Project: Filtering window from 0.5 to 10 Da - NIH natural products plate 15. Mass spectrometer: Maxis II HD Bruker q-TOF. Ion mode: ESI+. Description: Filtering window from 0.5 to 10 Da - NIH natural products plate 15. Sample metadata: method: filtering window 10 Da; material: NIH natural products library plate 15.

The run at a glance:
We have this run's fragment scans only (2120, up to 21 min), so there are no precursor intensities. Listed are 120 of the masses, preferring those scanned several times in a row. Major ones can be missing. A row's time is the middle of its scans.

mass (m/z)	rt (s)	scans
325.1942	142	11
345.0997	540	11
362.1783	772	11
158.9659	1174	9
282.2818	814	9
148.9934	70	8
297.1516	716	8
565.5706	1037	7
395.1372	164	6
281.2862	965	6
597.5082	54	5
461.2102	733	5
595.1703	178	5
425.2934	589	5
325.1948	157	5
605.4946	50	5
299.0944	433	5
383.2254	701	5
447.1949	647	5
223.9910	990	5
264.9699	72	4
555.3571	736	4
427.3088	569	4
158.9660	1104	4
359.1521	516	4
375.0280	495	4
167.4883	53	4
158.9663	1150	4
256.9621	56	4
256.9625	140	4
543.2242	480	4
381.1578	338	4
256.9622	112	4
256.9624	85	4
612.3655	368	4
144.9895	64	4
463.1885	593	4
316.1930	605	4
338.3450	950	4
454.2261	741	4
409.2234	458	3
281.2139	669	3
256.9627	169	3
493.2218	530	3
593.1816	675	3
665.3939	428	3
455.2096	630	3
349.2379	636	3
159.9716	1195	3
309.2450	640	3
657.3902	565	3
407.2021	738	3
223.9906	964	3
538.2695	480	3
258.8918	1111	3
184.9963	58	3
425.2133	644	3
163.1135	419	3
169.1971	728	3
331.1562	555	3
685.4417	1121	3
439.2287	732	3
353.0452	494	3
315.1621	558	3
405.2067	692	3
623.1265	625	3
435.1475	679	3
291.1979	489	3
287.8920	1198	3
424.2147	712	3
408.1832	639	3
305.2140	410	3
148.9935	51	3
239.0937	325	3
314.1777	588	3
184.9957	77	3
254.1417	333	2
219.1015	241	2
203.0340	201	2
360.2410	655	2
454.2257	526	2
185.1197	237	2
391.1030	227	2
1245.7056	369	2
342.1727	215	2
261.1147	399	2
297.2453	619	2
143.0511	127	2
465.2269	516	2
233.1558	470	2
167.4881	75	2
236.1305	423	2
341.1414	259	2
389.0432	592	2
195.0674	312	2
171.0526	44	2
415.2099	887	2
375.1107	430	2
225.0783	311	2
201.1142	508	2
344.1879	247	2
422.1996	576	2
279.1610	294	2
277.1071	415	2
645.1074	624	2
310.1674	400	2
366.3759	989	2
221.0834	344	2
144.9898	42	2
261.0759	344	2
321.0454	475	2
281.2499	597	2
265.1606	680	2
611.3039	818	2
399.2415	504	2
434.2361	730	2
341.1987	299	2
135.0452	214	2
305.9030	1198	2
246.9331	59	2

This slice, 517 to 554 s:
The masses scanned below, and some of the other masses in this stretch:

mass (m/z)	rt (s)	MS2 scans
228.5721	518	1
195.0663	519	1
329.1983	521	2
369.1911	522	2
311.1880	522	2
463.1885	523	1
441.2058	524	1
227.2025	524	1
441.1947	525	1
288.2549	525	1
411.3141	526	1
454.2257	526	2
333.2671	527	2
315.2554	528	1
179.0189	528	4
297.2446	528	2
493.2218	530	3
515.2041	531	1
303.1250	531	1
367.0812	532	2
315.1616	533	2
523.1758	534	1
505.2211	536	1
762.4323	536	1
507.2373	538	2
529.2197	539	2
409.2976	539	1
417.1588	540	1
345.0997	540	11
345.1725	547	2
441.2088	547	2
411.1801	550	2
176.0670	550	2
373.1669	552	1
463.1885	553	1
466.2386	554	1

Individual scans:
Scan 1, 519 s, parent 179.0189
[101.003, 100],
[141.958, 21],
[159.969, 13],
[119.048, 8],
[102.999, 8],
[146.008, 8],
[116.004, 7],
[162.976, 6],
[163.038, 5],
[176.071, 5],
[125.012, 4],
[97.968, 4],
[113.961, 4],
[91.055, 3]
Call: The ion is C4H12NaO2S2+. This scan alone may not settle the call.
Peak assignments: 101.003: C2H6NaOS+

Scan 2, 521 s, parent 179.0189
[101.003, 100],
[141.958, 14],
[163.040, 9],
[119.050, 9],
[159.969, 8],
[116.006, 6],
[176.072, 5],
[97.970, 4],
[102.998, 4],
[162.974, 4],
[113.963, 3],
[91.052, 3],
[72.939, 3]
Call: The ion is C4H12NaO2S2+. This scan alone may not settle the call.
Peak assignments: 101.003: C2H6NaOS+

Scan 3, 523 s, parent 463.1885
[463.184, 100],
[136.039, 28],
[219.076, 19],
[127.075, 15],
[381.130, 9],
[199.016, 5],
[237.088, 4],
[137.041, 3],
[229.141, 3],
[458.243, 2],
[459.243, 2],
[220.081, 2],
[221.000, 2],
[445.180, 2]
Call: C23H33ClNaO6+; most likely C23H33ClO6 as [M+Na]+. No structure assigned. Another ion of the same compound would help confirm this.
Peak assignments: 463.184: C23H33ClNaO6+ precursor | 237.088: C14H14NaO2+ | 229.141: C10H22NaO4+ | 221.000: C11H6ClO3+ | 219.076: C8H17ClNaO3+ | 127.075: C7H11O2+

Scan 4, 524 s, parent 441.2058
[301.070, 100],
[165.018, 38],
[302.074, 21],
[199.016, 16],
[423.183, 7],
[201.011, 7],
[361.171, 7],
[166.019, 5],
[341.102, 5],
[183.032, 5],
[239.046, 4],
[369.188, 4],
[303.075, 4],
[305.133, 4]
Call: Comes out with scan 3, and together they fit one molecule, C23H33ClO6, as [M+Na]+ there and [M+H]+ here. So this ion is probably C23H34ClO6+.

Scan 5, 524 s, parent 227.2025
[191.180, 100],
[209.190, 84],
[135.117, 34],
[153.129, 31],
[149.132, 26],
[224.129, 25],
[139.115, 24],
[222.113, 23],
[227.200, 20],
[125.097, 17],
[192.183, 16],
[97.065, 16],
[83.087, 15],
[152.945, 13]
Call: The ion is C14H27O2+. This scan alone may not settle the call.
Ranked candidates for C14H26O2 [M+H]+: delta-Tetradecalactone, CCCCCCCCCC1CCCC(=O)O1 (32%) | 5-(5-methylnonyl)oxolan-2-one, CCCCC(C)CCCCC1CCC(=O)O1 (5%) | gamma-Tetradecalactone, CCCCCCCCCCC1CCC(=O)O1 (3%) | not listed (60%)
Peak assignments: 227.200: C14H27O2+ precursor | 209.190: C14H25O+ | 191.180: C14H23+ | 149.132: C11H17+ | 125.097: C8H13O+ | 97.065: C6H9O+

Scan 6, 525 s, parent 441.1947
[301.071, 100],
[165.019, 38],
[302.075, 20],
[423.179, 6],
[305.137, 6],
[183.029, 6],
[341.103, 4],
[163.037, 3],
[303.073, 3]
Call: The ion is C25H29O7+. Likely class: Flavonoids.
Peak assignments: 423.179: C25H27O6+ | 301.071: C16H13O6+ | 183.029: C8H7O5+ | 165.019: C8H5O4+

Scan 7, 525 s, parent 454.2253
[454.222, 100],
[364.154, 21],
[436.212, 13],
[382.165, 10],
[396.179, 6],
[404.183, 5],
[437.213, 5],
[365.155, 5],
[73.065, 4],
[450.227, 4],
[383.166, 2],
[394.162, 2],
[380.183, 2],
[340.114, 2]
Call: C26H32NO6+; most likely C26H31NO6 as [M+H]+. No structure assigned.
Peak assignments: 454.222: C26H32NO6+ precursor | 436.212: C26H30NO5+ | 396.179: C23H26NO5+ | 382.165: C22H24NO5+ | 364.154: C22H22NO4+ | 73.065: C4H9O+

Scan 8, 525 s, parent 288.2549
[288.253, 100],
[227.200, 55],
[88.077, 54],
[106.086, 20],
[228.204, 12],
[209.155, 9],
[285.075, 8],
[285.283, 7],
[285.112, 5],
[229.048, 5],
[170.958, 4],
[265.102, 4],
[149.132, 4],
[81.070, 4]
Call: Tentatively Lauryl diethanolamide, CCCCCCCCCCCC(=O)N(CCO)CCO or a related isomer (C16H33NO3, [M+H]+). This scan alone may not settle the call.
Peak assignments: 288.253: C16H34NO3+ precursor | 227.200: C14H27O2+ | 106.086: C4H12NO2+ | 88.077: C4H10NO+ | 81.070: C6H9+

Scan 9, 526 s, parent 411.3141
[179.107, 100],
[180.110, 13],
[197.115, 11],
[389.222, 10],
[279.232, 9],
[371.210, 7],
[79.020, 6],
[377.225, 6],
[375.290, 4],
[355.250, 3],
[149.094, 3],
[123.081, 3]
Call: The ion is C24H43O5+. This scan alone may not settle the call.
Ranked candidates: CCCCCCCCCC(O)C(C)C(O)C(C=C(C)C1=CC(=O)C(C)CO1)CO as [M+H]+ (12%) | Sorbitan monooleate, CCCCCCCCC=CCCCCCCCC(=O)OCC(O)C1OCC(O)C1O as [M+H-H2O]+ (6%) | CCCCCCCCCC(=O)OCC1(CO)CC(=CC(C(C)C)C(C)C)C(=O)O1 as [M+H]+ (3%) | CCCCCCCCCC(C)(C)C(=O)OCC1(CO)CC(=C(CC)CC)C(=O)O1 as [M+H]+ (3%) | not listed (76%)
Peak assignments: 375.290: C24H39O3+ | 279.232: C18H31O2+ | 179.107: C11H15O2+

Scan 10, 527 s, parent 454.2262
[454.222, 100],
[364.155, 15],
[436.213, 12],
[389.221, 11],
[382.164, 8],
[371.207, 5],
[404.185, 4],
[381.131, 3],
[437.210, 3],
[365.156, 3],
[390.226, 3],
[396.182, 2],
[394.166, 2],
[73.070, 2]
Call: C26H32NO6+; most likely C26H31NO6 as [M+H]+. No structure assigned.
Peak assignments: 454.222: C26H32NO6+ precursor | 436.213: C26H30NO5+ | 404.185: C25H26NO4+ | 396.182: C23H26NO5+ | 394.166: C23H24NO5+ | 382.164: C22H24NO5+ | 364.155: C22H22NO4+

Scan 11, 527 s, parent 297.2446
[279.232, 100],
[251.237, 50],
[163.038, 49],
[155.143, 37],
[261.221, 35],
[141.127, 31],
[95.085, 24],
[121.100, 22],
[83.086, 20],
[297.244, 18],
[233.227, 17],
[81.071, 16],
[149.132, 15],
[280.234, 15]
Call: The ion is C18H33O3+.
Peak assignments: 297.244: C18H33O3+ precursor | 279.232: C18H31O2+ | 261.221: C18H29O+ | 251.237: C17H31O+ | 233.227: C17H29+ | 155.143: C10H19O+ | 149.132: C11H17+ | 141.127: C9H17O+ | 121.100: C9H13+ | 83.086: C6H11+ | 81.071: C6H9+

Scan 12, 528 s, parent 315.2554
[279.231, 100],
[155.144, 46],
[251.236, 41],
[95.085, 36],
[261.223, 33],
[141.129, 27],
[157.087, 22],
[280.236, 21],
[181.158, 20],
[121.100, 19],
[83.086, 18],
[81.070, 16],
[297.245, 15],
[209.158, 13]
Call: C18H35O4+; most likely C18H34O4 as [M+H]+. No structure assigned.
Peak assignments: 279.231: C18H31O2+ | 261.223: C18H29O+ | 251.236: C17H31O+ | 181.158: C12H21O+ | 157.087: C8H13O3+ | 155.144: C10H19O+ | 95.085: C7H11+ | 83.086: C6H11+ | 81.070: C6H9+

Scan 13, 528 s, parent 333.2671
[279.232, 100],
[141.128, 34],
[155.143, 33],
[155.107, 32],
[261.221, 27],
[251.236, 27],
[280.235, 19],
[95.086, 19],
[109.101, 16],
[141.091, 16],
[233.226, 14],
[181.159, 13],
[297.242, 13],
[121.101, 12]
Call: The ion is C18H37O5+. Another ion of the same compound would help confirm this.
Peak assignments: 297.242: C18H33O3+ | 279.232: C18H31O2+ | 261.221: C18H29O+ | 251.236: C17H31O+ | 233.226: C17H29+ | 181.159: C12H21O+ | 155.143: C10H19O+ | 155.107: C9H15O2+ | 141.128: C9H17O+ | 141.091: C8H13O2+ | 121.101: C9H13+ | 109.101: C8H13+ | 95.086: C7H11+

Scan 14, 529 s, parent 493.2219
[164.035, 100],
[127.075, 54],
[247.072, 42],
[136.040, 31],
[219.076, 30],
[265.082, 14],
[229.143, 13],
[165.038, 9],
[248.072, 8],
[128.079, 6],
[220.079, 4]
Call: C24H33N2O9+; most likely C24H32N2O9 as [M+H]+. No structure assigned. Likely class: Benzene and substituted derivatives.
Ranked candidates for C24H32N2O9 [M+H]+: CC=C(NC(=O)c1cccc(NC=O)c1O)C(=O)OC(C)C(OC(=O)C(C)CC)C(CC)C(=O)O (21%) | Antimycin A5b, CCC1C(=O)OC(C)C(NC(=O)c2cccc(NC=O)c2O)C(=O)OC(C)C1OC(=O)CC(C)C (4%) | not listed (75%)
Peak assignments: 265.082: C12H13N2O5+ | 248.072: C16H10NO2+ | 247.072: C12H11N2O4+ | 229.143: C12H21O4+ | 219.076: C11H11N2O3+ | 164.035: C8H6NO3+ | 136.040: C7H6NO2+ | 127.075: C7H11O2+

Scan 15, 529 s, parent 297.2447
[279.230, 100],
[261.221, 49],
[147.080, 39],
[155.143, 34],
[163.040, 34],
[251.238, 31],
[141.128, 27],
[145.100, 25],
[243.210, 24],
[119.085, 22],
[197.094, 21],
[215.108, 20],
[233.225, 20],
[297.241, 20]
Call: Elutes with scan 12, and the two masses fit one molecule, C18H34O4, as [M+H]+ there and [M+H-H2O]+ here. So this ion is probably C18H33O3+.

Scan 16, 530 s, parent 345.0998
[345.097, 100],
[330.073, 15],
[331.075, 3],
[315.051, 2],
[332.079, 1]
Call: Tentatively Eupatilin, COc1ccc(-c2cc(=O)c3c(O)c(OC)c(O)cc3o2)cc1OC or a related isomer (C18H16O7, [M+H]+).
Peak assignments: 345.097: C18H17O7+ precursor | 330.073: C17H14O7+• | 315.051: C16H11O7+

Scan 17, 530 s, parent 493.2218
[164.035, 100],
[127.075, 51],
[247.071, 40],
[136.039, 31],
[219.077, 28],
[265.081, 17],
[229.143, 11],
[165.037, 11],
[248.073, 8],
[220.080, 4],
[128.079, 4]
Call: C24H33N2O9+; most likely C24H32N2O9 as [M+H]+. No structure assigned. Likely class: Benzene and substituted derivatives.
Ranked candidates for C24H32N2O9 [M+H]+: CC=C(NC(=O)c1cccc(NC=O)c1O)C(=O)OC(C)C(OC(=O)C(C)CC)C(CC)C(=O)O (21%) | Antimycin A5b, CCC1C(=O)OC(C)C(NC(=O)c2cccc(NC=O)c2O)C(=O)OC(C)C1OC(=O)CC(C)C (4%) | not listed (75%)
Peak assignments: 247.071: C12H11N2O4+ | 229.143: C12H21O4+ | 219.077: C11H11N2O3+ | 164.035: C8H6NO3+ | 136.039: C7H6NO2+ | 127.075: C7H11O2+

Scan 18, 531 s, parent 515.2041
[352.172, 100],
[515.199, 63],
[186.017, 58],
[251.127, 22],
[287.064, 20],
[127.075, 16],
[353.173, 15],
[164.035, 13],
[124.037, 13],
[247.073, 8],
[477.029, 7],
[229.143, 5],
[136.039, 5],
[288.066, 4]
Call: Comes out with scan 14, and together they fit one molecule, C24H32N2O9, as [M+H]+ there and [M+Na]+ here. C24H32N2O9, [M+Na]+: 2-ethyl-4-[(Z)-2-[(3-formamido-2-hydroxybenzoyl)amino]but-2-enoyl]oxy-3-(2-methylbutanoyloxy)pentanoic acid or an isomer (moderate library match). CCC(=NC(=O)c1cccc(NC=O)c1O)C(=O)OC(C)C(OC(=O)C(C)CC)C(CC)C(=O)O.
Peak assignments: 515.199: C24H32N2NaO9+ precursor | 352.172: C16H27NNaO6+ | 287.064: C12H12N2NaO5+ | 186.017: C8H5NNaO3+ | 127.075: C7H11O2+ | 124.037: C4H7NNaO2+

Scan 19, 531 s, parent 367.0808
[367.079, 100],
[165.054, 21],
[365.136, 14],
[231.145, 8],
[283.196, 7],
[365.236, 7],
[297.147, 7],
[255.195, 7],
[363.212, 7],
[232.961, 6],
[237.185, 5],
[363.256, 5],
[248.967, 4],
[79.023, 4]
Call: Tentative composition C18H16NaO7+.

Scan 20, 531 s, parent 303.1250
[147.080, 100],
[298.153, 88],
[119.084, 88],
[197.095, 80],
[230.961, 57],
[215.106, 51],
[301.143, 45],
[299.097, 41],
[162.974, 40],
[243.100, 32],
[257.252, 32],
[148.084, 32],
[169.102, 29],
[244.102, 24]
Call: Tentative composition C17H19O5+. Much of the strong signal is not assigned to this ion.

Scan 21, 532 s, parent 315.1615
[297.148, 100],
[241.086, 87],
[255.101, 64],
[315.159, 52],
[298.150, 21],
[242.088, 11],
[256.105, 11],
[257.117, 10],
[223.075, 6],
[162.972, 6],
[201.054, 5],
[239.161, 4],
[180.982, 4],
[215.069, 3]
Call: [M+H]+ of C19H22O4; best candidate, uncertain: C=CC(C)(C)c1cc2cc3c(cc2oc1=O)OC(C(C)(C)O)C3. Likely class: Coumarins and derivatives.
Ranked candidates for C19H22O4 [M+H]+: C=CC(C)(C)c1cc2cc3c(cc2oc1=O)OC(C(C)(C)O)C3 (55%) | C=CC(C)(C)c1cc2ccc3c(c2oc1=O)CC(C(C)(C)O)O3 (5%) | not listed (40%)
Peak assignments: 315.159: C19H23O4+ precursor | 297.148: C19H21O3+ | 257.117: C16H17O3+ | 255.101: C16H15O3+ | 241.086: C15H13O3+ | 201.054: C12H9O3+

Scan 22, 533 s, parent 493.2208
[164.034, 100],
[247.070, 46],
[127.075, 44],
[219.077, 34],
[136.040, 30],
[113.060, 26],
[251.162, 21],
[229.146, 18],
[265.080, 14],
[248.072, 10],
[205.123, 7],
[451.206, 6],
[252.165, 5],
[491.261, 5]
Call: Comes out with scan 18, and the two masses fit one molecule, C24H32N2O9, as [M+Na]+ there and [M+H]+ here. The ion is then C24H33N2O9+.
Ranked candidates for C24H32N2O9 [M+H]+: CC=C(NC(=O)c1cccc(NC=O)c1O)C(=O)OC(C)C(OC(=O)C(C)CC)C(CC)C(=O)O (21%) | Antimycin A5b, CCC1C(=O)OC(C)C(NC(=O)c2cccc(NC=O)c2O)C(=O)OC(C)C1OC(=O)CC(C)C (4%) | not listed (75%)
Peak assignments: 251.162: C10H23N2O5+ | 247.070: C9H13NO7+• | 229.146: C15H19NO+• | 219.077: C11H11N2O3+ | 205.123: C13H17O2+ | 164.034: C8H6NO3+ | 136.040: C7H6NO2+ | 127.075: C7H11O2+ | 113.060: C6H9O2+

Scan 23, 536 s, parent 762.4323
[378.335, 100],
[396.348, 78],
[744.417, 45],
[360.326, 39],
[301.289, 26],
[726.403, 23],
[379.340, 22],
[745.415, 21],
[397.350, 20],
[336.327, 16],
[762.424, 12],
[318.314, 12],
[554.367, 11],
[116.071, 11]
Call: Precursor loses H2O to 744.417. Small ions: 116.071 C5H10NO2+.

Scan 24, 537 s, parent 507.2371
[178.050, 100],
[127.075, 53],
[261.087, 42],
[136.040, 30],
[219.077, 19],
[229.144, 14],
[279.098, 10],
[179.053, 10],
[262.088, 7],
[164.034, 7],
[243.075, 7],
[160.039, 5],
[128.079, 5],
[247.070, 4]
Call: Level 3: related to the [M+H]+ ion of 2-ethyl-4-[(z)-2-[(3-formamido-2-hydroxybenzoyl)amino]but-2-enoyl]oxy-3-(2-methylbutanoyloxy)pentanoic acid, CC=C(NC(=O)c1cccc(NC=O)c1O)C(=O)OC(C)C(OC(=O)C(C)CC)C(CC)C(=O)O, with +CH2 (+14.0157 Da). Ion C25H35N2O9+, neutral C25H34N2O9. Most simply one more CH2 (methylated form or homolog), position undetermined. Treat the relationship as a lead only.
Peak assignments: 279.098: C13H15N2O5+ | 261.087: C13H13N2O4+ | 229.144: C12H21O4+ | 219.077: C11H11N2O3+ | 178.050: C9H8NO3+ | 136.040: C7H6NO2+ | 127.075: C7H11O2+

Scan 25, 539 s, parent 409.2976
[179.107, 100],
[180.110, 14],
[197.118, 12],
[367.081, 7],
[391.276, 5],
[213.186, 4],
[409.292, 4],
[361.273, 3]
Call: Formula candidates: C24H41O5+ 0.62. The first would be C24H40O5 as [M+H]+. Assuming C24H41O5+: assigned ions: 213.186 C13H25O2+, 197.118 C11H17O3+, 179.107 C11H15O2+.

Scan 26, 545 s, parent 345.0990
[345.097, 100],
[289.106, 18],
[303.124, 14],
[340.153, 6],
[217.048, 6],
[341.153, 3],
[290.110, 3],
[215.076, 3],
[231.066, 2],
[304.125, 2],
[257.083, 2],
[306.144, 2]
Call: Tentative composition C18H17O7+. This scan alone may not settle the call.

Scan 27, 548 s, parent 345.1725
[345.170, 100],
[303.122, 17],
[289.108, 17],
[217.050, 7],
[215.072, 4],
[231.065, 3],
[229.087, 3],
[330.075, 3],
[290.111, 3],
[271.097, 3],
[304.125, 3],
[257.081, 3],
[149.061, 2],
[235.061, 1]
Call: C20H25O5+; most likely C20H24O5 as [M+H]+. No structure assigned.
Peak assignments: 345.170: C20H25O5+ precursor | 303.122: C17H19O5+ | 289.108: C16H17O5+ | 271.097: C16H15O4+ | 257.081: C15H13O4+ | 235.061: C12H11O5+ | 231.065: C13H11O4+ | 229.087: C14H13O3+ | 217.050: C12H9O4+ | 215.072: C13H11O3+ | 149.061: C9H9O2+

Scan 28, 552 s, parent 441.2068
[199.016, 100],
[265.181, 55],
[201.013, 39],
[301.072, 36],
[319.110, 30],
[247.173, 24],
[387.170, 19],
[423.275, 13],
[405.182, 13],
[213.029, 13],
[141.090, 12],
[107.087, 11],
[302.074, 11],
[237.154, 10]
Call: C23H34ClO6+; most likely C23H33ClO6 as [M+H]+. No structure assigned.

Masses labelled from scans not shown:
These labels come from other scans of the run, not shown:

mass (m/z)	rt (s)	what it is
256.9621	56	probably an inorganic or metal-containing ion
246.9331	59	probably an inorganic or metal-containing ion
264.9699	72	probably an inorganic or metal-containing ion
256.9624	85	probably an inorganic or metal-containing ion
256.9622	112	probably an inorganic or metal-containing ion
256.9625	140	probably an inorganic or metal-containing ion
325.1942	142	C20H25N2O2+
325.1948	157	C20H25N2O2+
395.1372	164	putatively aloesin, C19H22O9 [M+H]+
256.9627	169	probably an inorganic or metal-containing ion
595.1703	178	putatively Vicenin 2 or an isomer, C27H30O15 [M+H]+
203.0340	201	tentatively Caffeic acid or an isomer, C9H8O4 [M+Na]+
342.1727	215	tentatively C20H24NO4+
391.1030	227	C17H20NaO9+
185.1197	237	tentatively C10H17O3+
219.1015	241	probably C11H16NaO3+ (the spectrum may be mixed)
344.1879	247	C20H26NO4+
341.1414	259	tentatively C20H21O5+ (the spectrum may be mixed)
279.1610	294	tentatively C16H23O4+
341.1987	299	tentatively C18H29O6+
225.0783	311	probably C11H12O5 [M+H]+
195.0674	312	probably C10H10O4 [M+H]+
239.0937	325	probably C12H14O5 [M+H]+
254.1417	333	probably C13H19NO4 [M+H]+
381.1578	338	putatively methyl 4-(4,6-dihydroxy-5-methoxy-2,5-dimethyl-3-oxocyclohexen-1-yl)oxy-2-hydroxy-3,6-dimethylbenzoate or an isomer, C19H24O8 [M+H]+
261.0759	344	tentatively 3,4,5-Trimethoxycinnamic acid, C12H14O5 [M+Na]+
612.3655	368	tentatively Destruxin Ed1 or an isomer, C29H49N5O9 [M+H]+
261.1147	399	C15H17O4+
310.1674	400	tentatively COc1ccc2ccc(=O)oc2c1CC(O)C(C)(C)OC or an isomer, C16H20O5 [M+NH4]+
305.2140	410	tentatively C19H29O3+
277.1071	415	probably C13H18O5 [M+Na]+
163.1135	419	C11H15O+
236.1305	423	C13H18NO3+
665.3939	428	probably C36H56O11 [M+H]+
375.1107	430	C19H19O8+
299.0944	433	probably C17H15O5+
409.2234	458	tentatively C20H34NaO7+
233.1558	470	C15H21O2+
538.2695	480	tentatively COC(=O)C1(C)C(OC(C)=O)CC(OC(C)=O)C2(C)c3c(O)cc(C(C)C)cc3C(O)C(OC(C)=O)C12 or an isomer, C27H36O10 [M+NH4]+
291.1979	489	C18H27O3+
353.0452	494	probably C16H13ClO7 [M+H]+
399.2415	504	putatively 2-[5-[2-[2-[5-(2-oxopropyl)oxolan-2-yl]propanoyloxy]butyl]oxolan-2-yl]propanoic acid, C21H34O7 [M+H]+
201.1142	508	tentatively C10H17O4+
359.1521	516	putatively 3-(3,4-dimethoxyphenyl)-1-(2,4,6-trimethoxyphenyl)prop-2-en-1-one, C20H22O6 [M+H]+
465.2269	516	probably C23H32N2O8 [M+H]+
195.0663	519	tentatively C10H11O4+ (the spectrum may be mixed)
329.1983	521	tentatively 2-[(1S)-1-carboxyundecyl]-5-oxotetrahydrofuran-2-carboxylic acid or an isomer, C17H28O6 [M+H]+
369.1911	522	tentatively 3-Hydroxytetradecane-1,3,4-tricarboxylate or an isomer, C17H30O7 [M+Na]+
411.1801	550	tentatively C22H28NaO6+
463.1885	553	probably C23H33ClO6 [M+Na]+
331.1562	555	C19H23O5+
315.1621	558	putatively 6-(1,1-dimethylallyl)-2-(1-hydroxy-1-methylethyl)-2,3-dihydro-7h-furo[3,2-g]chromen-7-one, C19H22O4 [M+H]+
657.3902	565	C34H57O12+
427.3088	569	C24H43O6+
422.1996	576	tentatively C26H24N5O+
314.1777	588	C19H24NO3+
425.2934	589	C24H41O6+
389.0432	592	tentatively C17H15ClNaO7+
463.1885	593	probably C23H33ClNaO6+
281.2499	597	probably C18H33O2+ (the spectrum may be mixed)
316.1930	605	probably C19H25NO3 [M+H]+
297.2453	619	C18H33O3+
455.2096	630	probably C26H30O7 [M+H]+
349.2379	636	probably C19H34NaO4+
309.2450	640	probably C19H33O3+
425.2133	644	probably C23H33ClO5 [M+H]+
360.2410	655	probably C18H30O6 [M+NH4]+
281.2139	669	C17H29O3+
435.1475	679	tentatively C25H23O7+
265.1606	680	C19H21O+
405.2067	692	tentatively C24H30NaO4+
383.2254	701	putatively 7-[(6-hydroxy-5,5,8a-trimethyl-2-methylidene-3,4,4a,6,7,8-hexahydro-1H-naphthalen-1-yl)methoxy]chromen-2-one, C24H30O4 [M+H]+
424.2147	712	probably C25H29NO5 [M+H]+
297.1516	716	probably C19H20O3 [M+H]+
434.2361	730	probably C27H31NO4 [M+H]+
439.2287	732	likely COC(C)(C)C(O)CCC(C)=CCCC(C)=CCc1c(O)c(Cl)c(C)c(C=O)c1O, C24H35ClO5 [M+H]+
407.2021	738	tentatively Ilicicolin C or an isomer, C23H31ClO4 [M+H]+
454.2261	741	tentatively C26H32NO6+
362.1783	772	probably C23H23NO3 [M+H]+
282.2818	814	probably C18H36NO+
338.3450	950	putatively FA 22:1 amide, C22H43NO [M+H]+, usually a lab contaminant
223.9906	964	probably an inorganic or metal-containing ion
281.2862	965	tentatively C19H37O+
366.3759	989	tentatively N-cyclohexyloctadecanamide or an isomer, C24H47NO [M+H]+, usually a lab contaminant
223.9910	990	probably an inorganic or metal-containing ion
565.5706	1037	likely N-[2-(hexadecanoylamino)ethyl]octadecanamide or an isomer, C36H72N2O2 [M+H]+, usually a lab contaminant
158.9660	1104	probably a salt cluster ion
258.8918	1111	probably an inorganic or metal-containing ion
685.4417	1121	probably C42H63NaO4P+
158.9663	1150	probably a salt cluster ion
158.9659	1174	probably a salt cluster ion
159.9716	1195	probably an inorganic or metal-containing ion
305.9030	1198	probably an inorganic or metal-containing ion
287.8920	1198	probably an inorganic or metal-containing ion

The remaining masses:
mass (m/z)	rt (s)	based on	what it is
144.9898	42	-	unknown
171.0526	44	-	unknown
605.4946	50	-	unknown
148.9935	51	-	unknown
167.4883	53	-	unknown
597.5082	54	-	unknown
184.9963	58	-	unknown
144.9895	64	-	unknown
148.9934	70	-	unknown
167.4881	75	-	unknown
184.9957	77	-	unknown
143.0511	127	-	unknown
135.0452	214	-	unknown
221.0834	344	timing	probably [M+H-H2O]+ of the molecule that gives 261.0759 (tentatively 3,4,5-Trimethoxycinnamic acid)
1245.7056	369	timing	probably [2M+Na]+ of the molecule that gives 612.3655 (tentatively Destruxin Ed1 or an isomer)
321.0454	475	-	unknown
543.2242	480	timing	probably [M+Na]+ of the molecule that gives 538.2695 (C27H36O10)
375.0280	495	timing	probably [M+Na]+ of the molecule that gives 353.0452 (C16H13ClO7)
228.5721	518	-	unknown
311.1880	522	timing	probably [M+H-H2O]+ of the molecule that gives 329.1983 (C17H28O6)
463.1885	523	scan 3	probably C23H33ClO6 [M+Na]+
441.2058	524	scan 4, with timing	probably [M+H]+ of the molecule that gives 463.1885 (C23H33ClO6)
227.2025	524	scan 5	probably C14H27O2+
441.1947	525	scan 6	C25H29O7+
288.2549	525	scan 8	tentatively Lauryl diethanolamide or an isomer, C16H33NO3 [M+H]+, usually a lab contaminant
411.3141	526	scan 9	probably C24H43O5+
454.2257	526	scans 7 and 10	probably C26H31NO6 [M+H]+
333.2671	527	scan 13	probably C18H37O5+
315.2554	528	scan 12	probably C18H34O4 [M+H]+
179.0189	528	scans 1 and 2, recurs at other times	probably C4H12NaO2S2+ (perhaps background, or a peak's tail)
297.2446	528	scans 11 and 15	C18H33O3+
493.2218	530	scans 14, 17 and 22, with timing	probably [M+H]+ of the molecule that gives 515.2041 (C24H32N2O9)
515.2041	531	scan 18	tentatively 2-ethyl-4-[(Z)-2-[(3-formamido-2-hydroxybenzoyl)amino]but-2-enoyl]oxy-3-(2-methylbutanoyloxy)pentanoic acid or an isomer, C24H32N2O9 [M+Na]+
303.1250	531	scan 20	tentatively C17H19O5+ (the spectrum may be mixed)
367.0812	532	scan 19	tentatively C18H16NaO7+
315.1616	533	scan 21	tentatively C=CC(C)(C)c1cc2cc3c(cc2oc1=O)OC(C(C)(C)O)C3, C19H22O4 [M+H]+
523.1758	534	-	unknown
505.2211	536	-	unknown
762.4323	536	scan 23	unknown
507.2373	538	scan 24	probably C25H34N2O9 [M+H]+
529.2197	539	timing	probably [M+Na]+ of the molecule that gives 507.2373 (C25H34N2O9)
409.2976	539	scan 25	unknown
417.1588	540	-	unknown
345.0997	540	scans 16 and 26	tentatively Eupatilin or an isomer, C18H16O7 [M+H]+
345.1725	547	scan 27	probably C20H24O5 [M+H]+
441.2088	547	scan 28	probably C23H33ClO6 [M+H]+
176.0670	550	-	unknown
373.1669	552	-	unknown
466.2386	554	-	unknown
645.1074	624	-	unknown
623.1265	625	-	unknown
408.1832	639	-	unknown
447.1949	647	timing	probably [M+Na]+ of the molecule that gives 425.2133 (C23H33ClO5)
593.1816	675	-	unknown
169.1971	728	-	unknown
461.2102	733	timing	probably [M+Na]+ of the molecule that gives 439.2287 (C24H35ClO5)
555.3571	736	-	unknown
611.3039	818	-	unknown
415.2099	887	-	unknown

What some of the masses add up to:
- At 344 s, 2 masses probably come from one molecule, tentatively 3,4,5-Trimethoxycinnamic acid (C12H14O5): 261.0759 [M+Na]+ and 221.0834 [M+H-H2O]+.
- At 368 s, 2 masses probably come from one molecule, tentatively Destruxin Ed1 or an isomer (C29H49N5O9): 612.3655 [M+H]+ and 1245.7056 [2M+Na]+.
- At 480 s, 2 masses probably come from one molecule, tentatively COC(=O)C1(C)C(OC(C)=O)CC(OC(C)=O)C2(C)c3c(O)cc(C(C)C)cc3C(O)C(OC(C)=O)C12 or an isomer (C27H36O10): 538.2695 [M+NH4]+ and 543.2242 [M+Na]+.
- At 494 s, 2 masses probably come from one molecule, C16H13ClO7: 353.0452 [M+H]+ and 375.0280 [M+Na]+.
- At 521 s, 2 masses probably come from one molecule, tentatively 2-[(1S)-1-carboxyundecyl]-5-oxotetrahydrofuran-2-carboxylic acid or an isomer (C17H28O6): 329.1983 [M+H]+ and 311.1880 [M+H-H2O]+.
- At 523 s, 2 masses probably come from one molecule, C23H33ClO6: 463.1885 [M+Na]+ and 441.2058 [M+H]+.
- At 531 s, 2 masses probably come from one molecule, tentatively 2-ethyl-4-[(Z)-2-[(3-formamido-2-hydroxybenzoyl)amino]but-2-enoyl]oxy-3-(2-methylbutanoyloxy)pentanoic acid or an isomer (C24H32N2O9): 515.2041 [M+Na]+ and 493.2218 [M+H]+.
- At 538 s, 2 masses probably come from one molecule, C25H34N2O9: 507.2373 [M+H]+ and 529.2197 [M+Na]+.
- At 644 s, 2 masses probably come from one molecule, C23H33ClO5: 425.2133 [M+H]+ and 447.1949 [M+Na]+.
- At 732 s, 2 masses probably come from one molecule, likely COC(C)(C)C(O)CCC(C)=CCCC(C)=CCc1c(O)c(Cl)c(C)c(C=O)c1O (C24H35ClO5): 439.2287 [M+H]+ and 461.2102 [M+Na]+.